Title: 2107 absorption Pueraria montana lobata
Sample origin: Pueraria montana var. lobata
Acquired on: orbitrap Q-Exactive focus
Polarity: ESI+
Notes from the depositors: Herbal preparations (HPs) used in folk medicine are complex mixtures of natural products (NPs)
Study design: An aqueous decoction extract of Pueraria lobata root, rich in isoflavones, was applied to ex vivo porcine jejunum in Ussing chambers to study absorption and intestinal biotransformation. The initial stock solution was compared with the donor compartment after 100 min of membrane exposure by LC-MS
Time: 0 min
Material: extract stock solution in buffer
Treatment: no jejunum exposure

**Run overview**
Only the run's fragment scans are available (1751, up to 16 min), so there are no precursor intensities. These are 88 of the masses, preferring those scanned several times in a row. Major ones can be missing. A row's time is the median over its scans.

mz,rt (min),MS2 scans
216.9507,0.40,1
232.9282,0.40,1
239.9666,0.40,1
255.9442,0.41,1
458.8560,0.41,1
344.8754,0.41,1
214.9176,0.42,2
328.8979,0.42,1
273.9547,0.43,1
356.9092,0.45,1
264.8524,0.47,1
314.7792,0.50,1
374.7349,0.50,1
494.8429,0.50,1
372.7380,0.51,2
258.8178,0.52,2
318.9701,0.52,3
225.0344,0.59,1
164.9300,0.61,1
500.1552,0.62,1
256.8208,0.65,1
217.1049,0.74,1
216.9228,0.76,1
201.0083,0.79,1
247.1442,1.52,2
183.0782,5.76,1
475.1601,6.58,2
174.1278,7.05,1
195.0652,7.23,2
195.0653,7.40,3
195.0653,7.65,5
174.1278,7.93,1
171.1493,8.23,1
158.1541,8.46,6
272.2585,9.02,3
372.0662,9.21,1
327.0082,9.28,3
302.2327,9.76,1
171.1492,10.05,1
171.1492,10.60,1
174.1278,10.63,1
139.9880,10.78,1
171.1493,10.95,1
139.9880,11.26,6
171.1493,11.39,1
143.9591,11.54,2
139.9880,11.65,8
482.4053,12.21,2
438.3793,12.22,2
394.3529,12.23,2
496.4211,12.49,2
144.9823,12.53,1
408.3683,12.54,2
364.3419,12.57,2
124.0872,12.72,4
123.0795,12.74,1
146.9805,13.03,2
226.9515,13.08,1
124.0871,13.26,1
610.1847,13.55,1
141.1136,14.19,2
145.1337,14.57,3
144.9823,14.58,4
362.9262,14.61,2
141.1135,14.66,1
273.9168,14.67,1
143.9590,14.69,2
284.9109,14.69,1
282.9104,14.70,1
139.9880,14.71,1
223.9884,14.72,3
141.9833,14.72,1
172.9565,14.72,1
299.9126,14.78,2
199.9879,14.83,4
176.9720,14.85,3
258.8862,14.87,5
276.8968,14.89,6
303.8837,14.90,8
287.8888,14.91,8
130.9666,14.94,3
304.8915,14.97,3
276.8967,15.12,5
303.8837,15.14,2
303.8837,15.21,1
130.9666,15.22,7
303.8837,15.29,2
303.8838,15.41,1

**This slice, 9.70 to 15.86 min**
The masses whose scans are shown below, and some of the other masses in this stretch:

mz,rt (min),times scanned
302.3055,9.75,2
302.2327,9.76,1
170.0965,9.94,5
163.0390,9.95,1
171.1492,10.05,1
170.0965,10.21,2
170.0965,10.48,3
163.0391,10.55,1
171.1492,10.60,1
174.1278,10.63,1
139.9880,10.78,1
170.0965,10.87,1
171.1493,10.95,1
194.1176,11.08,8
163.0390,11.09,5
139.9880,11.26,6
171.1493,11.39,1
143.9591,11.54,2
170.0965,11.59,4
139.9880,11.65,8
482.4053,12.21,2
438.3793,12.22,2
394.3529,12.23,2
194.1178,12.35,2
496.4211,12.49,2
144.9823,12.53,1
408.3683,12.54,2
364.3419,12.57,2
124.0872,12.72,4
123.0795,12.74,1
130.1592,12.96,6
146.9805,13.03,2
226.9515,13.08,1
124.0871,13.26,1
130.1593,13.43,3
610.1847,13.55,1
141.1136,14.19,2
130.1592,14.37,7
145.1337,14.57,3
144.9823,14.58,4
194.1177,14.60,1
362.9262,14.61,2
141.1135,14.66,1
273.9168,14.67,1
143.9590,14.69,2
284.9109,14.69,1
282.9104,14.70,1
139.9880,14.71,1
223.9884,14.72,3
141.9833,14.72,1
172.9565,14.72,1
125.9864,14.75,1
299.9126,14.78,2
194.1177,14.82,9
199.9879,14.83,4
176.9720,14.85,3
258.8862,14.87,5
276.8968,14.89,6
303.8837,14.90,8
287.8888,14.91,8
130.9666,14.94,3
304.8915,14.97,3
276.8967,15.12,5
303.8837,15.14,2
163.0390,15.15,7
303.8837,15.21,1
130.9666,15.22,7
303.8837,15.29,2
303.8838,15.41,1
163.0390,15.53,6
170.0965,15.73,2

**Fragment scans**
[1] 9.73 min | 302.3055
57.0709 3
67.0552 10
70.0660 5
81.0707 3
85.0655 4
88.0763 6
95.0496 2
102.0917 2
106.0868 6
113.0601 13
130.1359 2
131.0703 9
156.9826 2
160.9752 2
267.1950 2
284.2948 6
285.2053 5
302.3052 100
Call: Ion formula C18H40NO2+; adduct and structure open. Estimated probability 1.00.
Annotated peaks: 57.0709: C4H9+; 67.0552: C5H7+; 81.0707: C6H9+; 85.0655: C5H9O+; 284.2948: C18H38NO+ (H2O lost); 302.3052: C18H40NO2+ precursor

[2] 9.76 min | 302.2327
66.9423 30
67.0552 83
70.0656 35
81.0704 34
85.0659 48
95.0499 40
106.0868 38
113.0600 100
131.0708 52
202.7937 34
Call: Ion formula C16H32NO4+; adduct and structure open. This scan alone may not settle the call. Estimated probability 0.94.
Annotated peaks: 67.0552: C5H7+; 81.0704: C6H9+; 85.0659: C5H9O+; 95.0499: C6H7O+; 113.0600: C6H9O2+; 131.0708: C6H11O3+

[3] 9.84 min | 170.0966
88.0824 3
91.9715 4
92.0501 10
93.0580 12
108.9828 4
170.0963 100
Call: Ion formula C12H12N+; adduct and structure open. Estimated probability 1.00. Class: Benzene and substituted derivatives.
Annotated peaks: 92.0501: C6H6N+ (C6H6 lost); 93.0580: C6H7N+•; 170.0963: C12H12N+ precursor

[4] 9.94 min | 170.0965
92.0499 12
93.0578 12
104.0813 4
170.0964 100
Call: Ion formula C12H12N+; adduct and structure open. Estimated probability 1.00.
Annotated peaks: 92.0499: C6H6N+ (C6H6 lost); 93.0578: C6H7N+•; 170.0964: C12H12N+ precursor

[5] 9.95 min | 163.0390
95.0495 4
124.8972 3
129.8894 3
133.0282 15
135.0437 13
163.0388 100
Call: Likely formula C9H6O3 ([M+H]+, ion C9H7O3+). Estimated probability 0.93.
Annotated peaks: 133.0282: C8H5O2+ (CH2O lost); 135.0437: C8H7O2+ (CO lost); 163.0388: C9H7O3+ precursor
Possible structures (probability): 4-Methylphthalic anhydride, Cc1ccc2c(c1)C(=O)OC2=O as [M+H]+ (0.47); 3-hydroxy-4-methoxy-3H-2-benzofuran-1-one, COc1cccc2c1C(O)OC2=O as [M+H-H2O]+ (0.06); none of these (0.47)

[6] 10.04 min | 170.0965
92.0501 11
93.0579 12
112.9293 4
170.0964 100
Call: Ion formula C12H12N+; adduct and structure open. Estimated probability 1.00.
Annotated peaks: 92.0501: C6H6N+ (C6H6 lost); 93.0579: C6H7N+•; 170.0964: C12H12N+ precursor

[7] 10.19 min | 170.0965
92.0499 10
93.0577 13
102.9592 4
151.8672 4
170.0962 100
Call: Ion formula C12H12N+; adduct and structure open. Estimated probability 1.00. Class: Benzene and substituted derivatives.
Annotated peaks: 92.0499: C6H6N+ (C6H6 lost); 93.0577: C6H7N+•; 170.0962: C12H12N+ precursor

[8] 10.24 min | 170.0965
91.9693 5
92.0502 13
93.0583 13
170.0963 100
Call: Ion formula C12H12N+; adduct and structure open. Estimated probability 1.00.
Annotated peaks: 92.0502: C6H6N+ (C6H6 lost); 93.0583: C6H7N+•; 170.0963: C12H12N+ precursor

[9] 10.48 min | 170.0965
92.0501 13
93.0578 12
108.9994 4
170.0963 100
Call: Ion formula C12H12N+; adduct and structure open. Estimated probability 1.00.
Annotated peaks: 92.0501: C6H6N+ (C6H6 lost); 93.0578: C6H7N+•; 170.0963: C12H12N+ precursor

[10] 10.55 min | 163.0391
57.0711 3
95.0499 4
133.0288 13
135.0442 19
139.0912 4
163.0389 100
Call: Likely formula C9H6O3 ([M+H]+, ion C9H7O3+). Estimated probability 0.92.
Annotated peaks: 133.0288: C8H5O2+ (CH2O lost); 135.0442: C8H7O2+ (CO lost); 163.0389: C9H7O3+ precursor
Possible structures (probability): 4-Methylphthalic anhydride, Cc1ccc2c(c1)C(=O)OC2=O as [M+H]+ (0.47); 3-hydroxy-4-methoxy-3H-2-benzofuran-1-one, COc1cccc2c1C(O)OC2=O as [M+H-H2O]+ (0.04); none of these (0.49)

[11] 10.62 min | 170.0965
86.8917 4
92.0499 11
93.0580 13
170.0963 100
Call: Ion formula C12H12N+; adduct and structure open. Estimated probability 1.00.
Annotated peaks: 92.0499: C6H6N+ (C6H6 lost); 93.0580: C6H7N+•; 170.0963: C12H12N+ precursor

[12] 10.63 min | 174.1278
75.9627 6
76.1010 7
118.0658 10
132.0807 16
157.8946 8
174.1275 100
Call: Likely formula C12H15N ([M+H]+, ion C12H16N+). Estimated probability 0.90.
Annotated peaks: 118.0658: C8H8N+ (C4H8 lost); 132.0807: C9H10N+ (C3H6 lost); 174.1275: C12H16N+ precursor
Possible structures for C12H15N [M+H]+ (probability): 1-Butyl-1H-indole, CCCCn1ccc2ccccc21 (0.14); none of these (0.86)

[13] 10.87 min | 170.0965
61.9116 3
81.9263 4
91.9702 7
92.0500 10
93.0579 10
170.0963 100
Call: Ion formula C12H12N+; adduct and structure open. Estimated probability 1.00. Class: Benzene and substituted derivatives.
Annotated peaks: 92.0500: C6H6N+ (C6H6 lost); 93.0579: C6H7N+•; 170.0963: C12H12N+ precursor

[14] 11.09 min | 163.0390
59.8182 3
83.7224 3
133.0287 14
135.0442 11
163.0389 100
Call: Ion formula C9H7O3+; adduct and structure open. Estimated probability 0.97.
Annotated peaks: 133.0287: C8H5O2+ (CH2O lost); 135.0442: C8H7O2+ (CO lost); 163.0389: C9H7O3+ precursor

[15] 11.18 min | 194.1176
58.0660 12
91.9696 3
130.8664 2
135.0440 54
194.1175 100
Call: Likely formula C11H15NO2 ([M+H]+, ion C11H16NO2+). Estimated probability 0.93.
Annotated peaks: 58.0660: C3H8N+; 135.0440: C8H7O2+ (C3H9N lost); 194.1175: C11H16NO2+ precursor
Possible structures for C11H15NO2 [M+H]+ (probability): 1,3-Benzodioxolylbutanamine, CCC(N)Cc1ccc2c(c1)OCO2 (0.14); none of these (0.86)

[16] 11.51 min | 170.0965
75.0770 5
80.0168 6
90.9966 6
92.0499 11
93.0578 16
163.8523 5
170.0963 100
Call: Ion formula C12H12N+; adduct and structure open. Estimated probability 1.00. Class: Benzene and substituted derivatives.
Annotated peaks: 92.0499: C6H6N+ (C6H6 lost); 93.0578: C6H7N+•; 170.0963: C12H12N+ precursor

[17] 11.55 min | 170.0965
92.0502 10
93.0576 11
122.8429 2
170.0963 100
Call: Ion formula C12H12N+; adduct and structure open. Estimated probability 1.00.
Annotated peaks: 92.0502: C6H6N+ (C6H6 lost); 93.0576: C6H7N+•; 170.0963: C12H12N+ precursor

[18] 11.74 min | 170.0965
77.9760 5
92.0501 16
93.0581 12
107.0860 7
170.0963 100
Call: Ion formula C12H12N+; adduct and structure open. Estimated probability 1.00.
Annotated peaks: 92.0501: C6H6N+ (C6H6 lost); 93.0581: C6H7N+•; 170.0963: C12H12N+ precursor

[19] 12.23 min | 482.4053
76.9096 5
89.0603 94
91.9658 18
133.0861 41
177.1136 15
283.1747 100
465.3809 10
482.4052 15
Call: Likely formula C25H52O7 ([M+NH4]+, ion C25H56NO7+). Estimated probability 0.92.
Annotated peaks: 283.1747: C12H27O7+; 482.4052: C25H56NO7+ precursor
Possible structures for C25H52O7 [M+NH4]+ (probability): CCCCCCCCCCCCCOCCOCCOCCOCCOCCOCCO (0.28); CCCCCCCCCCCC(C)OCCOCCOCCOCCOCCOCCO (in silico) (0.06); none of these (0.66)

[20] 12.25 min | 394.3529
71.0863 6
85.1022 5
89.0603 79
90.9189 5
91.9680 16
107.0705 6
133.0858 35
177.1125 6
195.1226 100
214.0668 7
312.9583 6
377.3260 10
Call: Likely formula C21H44O5 ([M+NH4]+, ion C21H48NO5+). Estimated probability 0.96. Class: Organooxygen compounds.
Annotated peaks: 71.0863: C5H11+; 85.1022: C6H13+; 107.0705: C4H11O3+; 195.1226: C8H19O5+; 377.3260: C21H45O5+ (NH3 lost)
Possible structures for C21H44O5 [M+NH4]+ (probability): 2-[2-[2-(2-tridecoxyethoxy)ethoxy]ethoxy]ethanol, CCCCCCCCCCCCCOCCOCCOCCOCCO (0.13); 2-[2-[2-(2-tridecan-7-yloxyethoxy)ethoxy]ethoxy]ethanol, CCCCCCC(CCCCCC)OCCOCCOCCOCCO (0.06); CCCCCCCCCCCC(C)OCCOCCOCCOCCO (in silico) (0.04); none of these (0.77)

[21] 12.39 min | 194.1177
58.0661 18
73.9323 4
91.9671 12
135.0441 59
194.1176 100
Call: Likely formula C11H15NO2 ([M+H]+, ion C11H16NO2+). Estimated probability 0.93.
Annotated peaks: 58.0661: C3H8N+; 135.0441: C8H7O2+ (C3H9N lost); 194.1176: C11H16NO2+ precursor
Possible structures for C11H15NO2 [M+H]+ (probability): 1,3-Benzodioxolylbutanamine, CCC(N)Cc1ccc2c(c1)OCO2 (0.20); none of these (0.80)

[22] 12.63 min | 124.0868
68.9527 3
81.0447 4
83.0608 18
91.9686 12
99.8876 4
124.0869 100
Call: Tentative composition C6H10N3+. Estimated probability 0.66.
Annotated peaks: 81.0447: C4H5N2+ (C2H5N lost); 83.0608: C4H7N2+ (C2H3N lost); 124.0869: C6H10N3+ precursor

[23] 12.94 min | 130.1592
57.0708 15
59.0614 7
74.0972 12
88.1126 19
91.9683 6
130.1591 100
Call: Ion formula C8H20N+; adduct and structure open. Estimated probability 1.00. Class: Organonitrogen compounds.
Annotated peaks: 57.0708: C4H9+ (C4H11N lost); 74.0972: C4H12N+ (C4H8 lost); 88.1126: C5H14N+ (C3H6 lost); 130.1591: C8H20N+ precursor

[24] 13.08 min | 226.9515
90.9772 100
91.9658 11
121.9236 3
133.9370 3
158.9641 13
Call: Likely salt cluster ion. Estimated probability 0.65.

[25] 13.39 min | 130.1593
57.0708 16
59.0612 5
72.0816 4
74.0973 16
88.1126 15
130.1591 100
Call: Ion formula C8H20N+; adduct and structure open. Estimated probability 1.00. Class: Organonitrogen compounds.
Annotated peaks: 57.0708: C4H9+ (C4H11N lost); 72.0816: C4H10N+ (C4H10 lost); 74.0973: C4H12N+ (C4H8 lost); 88.1126: C5H14N+ (C3H6 lost); 130.1591: C8H20N+ precursor

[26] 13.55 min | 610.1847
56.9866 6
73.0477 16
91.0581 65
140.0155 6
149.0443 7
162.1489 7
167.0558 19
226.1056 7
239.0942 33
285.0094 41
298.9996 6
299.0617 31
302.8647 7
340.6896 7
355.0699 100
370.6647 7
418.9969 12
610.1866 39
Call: Likely siloxane background ion. Estimated probability 0.95.

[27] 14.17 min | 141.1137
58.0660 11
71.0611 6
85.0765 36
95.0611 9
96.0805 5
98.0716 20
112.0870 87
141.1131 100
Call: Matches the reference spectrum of Methenamine. Formula C6H12N4, ion [M+H]+, structure C1N2CN3CN1CN(C2)C3.
Annotated peaks: 58.0660: C3H8N+ (C3H5N3 lost); 71.0611: C3H7N2+ (C3H6N2 lost); 85.0765: C4H9N2+ (C2H4N2 lost); 98.0716: C4H8N3+ (C2H5N lost); 112.0870: C5H10N3+ (CH3N lost); 141.1131: C6H13N4+ precursor

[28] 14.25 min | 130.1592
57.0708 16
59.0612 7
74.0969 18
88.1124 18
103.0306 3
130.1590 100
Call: Ion formula C8H20N+; adduct and structure open. Estimated probability 1.00. Class: Organonitrogen compounds.
Annotated peaks: 57.0708: C4H9+ (C4H11N lost); 74.0969: C4H12N+ (C4H8 lost); 88.1124: C5H14N+ (C3H6 lost); 130.1590: C8H20N+ precursor

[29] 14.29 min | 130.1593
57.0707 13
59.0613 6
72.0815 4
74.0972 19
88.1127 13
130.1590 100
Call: Ion formula C8H20N+; adduct and structure open. Estimated probability 1.00. Class: Organonitrogen compounds.
Annotated peaks: 57.0707: C4H9+ (C4H11N lost); 72.0815: C4H10N+ (C4H10 lost); 74.0972: C4H12N+ (C4H8 lost); 88.1127: C5H14N+ (C3H6 lost); 130.1590: C8H20N+ precursor

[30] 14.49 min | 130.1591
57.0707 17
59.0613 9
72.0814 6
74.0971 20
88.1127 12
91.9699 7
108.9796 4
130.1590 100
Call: Ion formula C8H20N+; adduct and structure open. Estimated probability 1.00.
Annotated peaks: 57.0707: C4H9+ (C4H11N lost); 72.0814: C4H10N+ (C4H10 lost); 74.0971: C4H12N+ (C4H8 lost); 88.1127: C5H14N+ (C3H6 lost); 130.1590: C8H20N+ precursor

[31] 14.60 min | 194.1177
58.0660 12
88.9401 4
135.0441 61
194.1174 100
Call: Likely formula C11H15NO2 ([M+H]+, ion C11H16NO2+). Estimated probability 0.93.
Annotated peaks: 58.0660: C3H8N+; 135.0441: C8H7O2+ (C3H9N lost); 194.1174: C11H16NO2+ precursor
Possible structures for C11H15NO2 [M+H]+ (probability): 1,3-Benzodioxolylbutanamine, CCC(N)Cc1ccc2c(c1)OCO2 (0.09); CNC(C)Cc1cccc(C(=O)O)c1 (in silico) (0.04); none of these (0.87)

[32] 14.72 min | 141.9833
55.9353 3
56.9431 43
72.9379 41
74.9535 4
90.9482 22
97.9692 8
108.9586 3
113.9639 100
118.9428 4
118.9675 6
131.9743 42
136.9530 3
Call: Likely inorganic or metal-containing ion. Estimated probability 0.80.

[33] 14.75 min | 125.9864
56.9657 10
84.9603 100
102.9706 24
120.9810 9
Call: Likely calcium adduct ion: CaC3H4NO2+. Estimated probability 0.65.

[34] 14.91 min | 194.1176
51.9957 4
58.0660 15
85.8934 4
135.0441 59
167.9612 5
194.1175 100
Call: Likely formula C11H15NO2 ([M+H]+, ion C11H16NO2+). Estimated probability 0.93.
Annotated peaks: 58.0660: C3H8N+; 135.0441: C8H7O2+ (C3H9N lost); 194.1175: C11H16NO2+ precursor
Possible structures for C11H15NO2 [M+H]+ (probability): 1,3-Benzodioxolylbutanamine, CCC(N)Cc1ccc2c(c1)OCO2 (0.14); none of these (0.86)

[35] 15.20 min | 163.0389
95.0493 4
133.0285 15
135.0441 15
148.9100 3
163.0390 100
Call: Likely formula C9H6O3 ([M+H]+, ion C9H7O3+). Estimated probability 0.92.
Annotated peaks: 133.0285: C8H5O2+ (CH2O lost); 135.0441: C8H7O2+ (CO lost); 163.0390: C9H7O3+ precursor
Possible structures (probability): 4-Methylphthalic anhydride, Cc1ccc2c(c1)C(=O)OC2=O as [M+H]+ (0.47); 3-hydroxy-4-methoxy-3H-2-benzofuran-1-one, COc1cccc2c1C(O)OC2=O as [M+H-H2O]+ (0.07); none of these (0.46)

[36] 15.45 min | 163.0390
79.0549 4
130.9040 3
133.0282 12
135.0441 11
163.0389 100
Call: Likely formula C9H6O3 ([M+H]+, ion C9H7O3+). Estimated probability 0.93.
Annotated peaks: 79.0549: C6H7+ (C3O3 lost); 133.0282: C8H5O2+ (CH2O lost); 135.0441: C8H7O2+ (CO lost); 163.0389: C9H7O3+ precursor
Possible structures for C9H6O3 [M+H]+ (probability): 4-Methylphthalic anhydride, Cc1ccc2c(c1)C(=O)OC2=O (0.48); 1a,7b-dihydrooxireno[2,3-c]isochromen-3-one, O=C1OC2OC2c2ccccc21 (0.08); none of these (0.44)

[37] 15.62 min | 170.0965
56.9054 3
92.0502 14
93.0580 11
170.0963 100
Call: Ion formula C12H12N+; adduct and structure open. Estimated probability 1.00.
Annotated peaks: 92.0502: C6H6N+ (C6H6 lost); 93.0580: C6H7N+•; 170.0963: C12H12N+ precursor

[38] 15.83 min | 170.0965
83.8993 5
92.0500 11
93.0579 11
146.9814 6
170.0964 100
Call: Ion formula C12H12N+; adduct and structure open. Estimated probability 1.00. Class: Benzene and substituted derivatives.
Annotated peaks: 92.0500: C6H6N+ (C6H6 lost); 93.0579: C6H7N+•; 170.0964: C12H12N+ precursor

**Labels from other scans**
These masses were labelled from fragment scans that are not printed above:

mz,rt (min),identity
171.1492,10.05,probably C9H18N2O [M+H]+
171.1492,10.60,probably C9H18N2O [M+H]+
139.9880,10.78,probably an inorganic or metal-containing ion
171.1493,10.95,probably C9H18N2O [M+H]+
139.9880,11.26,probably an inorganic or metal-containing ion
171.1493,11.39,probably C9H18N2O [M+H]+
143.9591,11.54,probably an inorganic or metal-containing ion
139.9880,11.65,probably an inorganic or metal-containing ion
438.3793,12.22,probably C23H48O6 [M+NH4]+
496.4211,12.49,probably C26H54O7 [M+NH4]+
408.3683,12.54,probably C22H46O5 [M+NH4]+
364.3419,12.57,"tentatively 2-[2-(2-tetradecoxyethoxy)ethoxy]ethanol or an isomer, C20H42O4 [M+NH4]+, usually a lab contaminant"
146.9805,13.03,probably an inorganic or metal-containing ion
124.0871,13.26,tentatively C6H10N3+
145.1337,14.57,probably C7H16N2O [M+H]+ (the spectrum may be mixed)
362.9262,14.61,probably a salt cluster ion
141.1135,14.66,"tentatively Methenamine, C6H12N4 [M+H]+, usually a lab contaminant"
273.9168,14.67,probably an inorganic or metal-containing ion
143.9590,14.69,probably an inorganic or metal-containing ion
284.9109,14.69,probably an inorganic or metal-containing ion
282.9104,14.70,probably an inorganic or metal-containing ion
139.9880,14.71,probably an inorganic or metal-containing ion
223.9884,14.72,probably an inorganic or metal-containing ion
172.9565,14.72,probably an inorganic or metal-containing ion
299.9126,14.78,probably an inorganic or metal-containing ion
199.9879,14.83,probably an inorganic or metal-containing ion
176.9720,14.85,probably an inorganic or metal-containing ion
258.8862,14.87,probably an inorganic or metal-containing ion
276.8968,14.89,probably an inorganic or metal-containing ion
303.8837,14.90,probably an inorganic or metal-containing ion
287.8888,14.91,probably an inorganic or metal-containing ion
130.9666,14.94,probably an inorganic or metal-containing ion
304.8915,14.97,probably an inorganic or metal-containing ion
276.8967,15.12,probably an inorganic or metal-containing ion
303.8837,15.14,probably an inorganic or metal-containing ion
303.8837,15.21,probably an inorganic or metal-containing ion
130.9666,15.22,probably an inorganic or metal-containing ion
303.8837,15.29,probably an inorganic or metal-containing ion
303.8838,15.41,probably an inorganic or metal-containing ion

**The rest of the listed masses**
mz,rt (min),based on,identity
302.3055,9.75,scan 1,C18H40NO2+
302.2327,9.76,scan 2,probably C16H32NO4+
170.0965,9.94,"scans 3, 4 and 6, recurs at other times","C12H12N+ (perhaps background, or a peak's tail)"
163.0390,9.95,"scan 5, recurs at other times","probably C9H6O3 [M+H]+ (perhaps background, or a peak's tail)"
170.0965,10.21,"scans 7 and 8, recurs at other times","C12H12N+ (perhaps background, or a peak's tail)"
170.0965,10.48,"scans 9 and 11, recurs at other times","C12H12N+ (perhaps background, or a peak's tail)"
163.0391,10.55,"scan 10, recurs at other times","probably C9H6O3 [M+H]+ (perhaps background, or a peak's tail)"
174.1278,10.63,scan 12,probably C12H15N [M+H]+
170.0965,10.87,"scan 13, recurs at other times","C12H12N+ (perhaps background, or a peak's tail)"
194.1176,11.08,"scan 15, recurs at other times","probably C11H15NO2 [M+H]+ (perhaps background, or a peak's tail)"
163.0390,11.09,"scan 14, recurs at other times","C9H7O3+ (perhaps background, or a peak's tail)"
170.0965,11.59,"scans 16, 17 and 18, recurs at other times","C12H12N+ (perhaps background, or a peak's tail)"
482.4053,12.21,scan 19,probably C25H52O7 [M+NH4]+
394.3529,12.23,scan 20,probably C21H44O5 [M+NH4]+
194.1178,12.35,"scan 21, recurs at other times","probably C11H15NO2 [M+H]+ (perhaps background, or a peak's tail)"
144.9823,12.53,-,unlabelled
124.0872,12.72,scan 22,tentatively C6H10N3+
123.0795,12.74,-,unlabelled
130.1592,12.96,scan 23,C8H20N+
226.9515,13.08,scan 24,probably a salt cluster ion
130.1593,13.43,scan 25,C8H20N+
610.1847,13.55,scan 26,probably a siloxane background ion
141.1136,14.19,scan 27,"putatively Methenamine, C6H12N4 [M+H]+, usually a lab contaminant"
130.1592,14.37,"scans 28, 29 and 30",C8H20N+
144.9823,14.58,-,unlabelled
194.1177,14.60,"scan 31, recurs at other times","probably C11H15NO2 [M+H]+ (perhaps background, or a peak's tail)"
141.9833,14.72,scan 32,probably an inorganic or metal-containing ion
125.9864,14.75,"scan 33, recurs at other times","probably a calcium adduct ion (perhaps background, or a peak's tail)"
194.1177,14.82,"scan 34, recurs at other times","probably C11H15NO2 [M+H]+ (perhaps background, or a peak's tail)"
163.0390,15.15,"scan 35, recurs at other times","probably C9H6O3 [M+H]+ (perhaps background, or a peak's tail)"
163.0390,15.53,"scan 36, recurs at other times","probably C9H6O3 [M+H]+ (perhaps background, or a peak's tail)"
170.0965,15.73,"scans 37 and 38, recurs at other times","C12H12N+ (perhaps background, or a peak's tail)"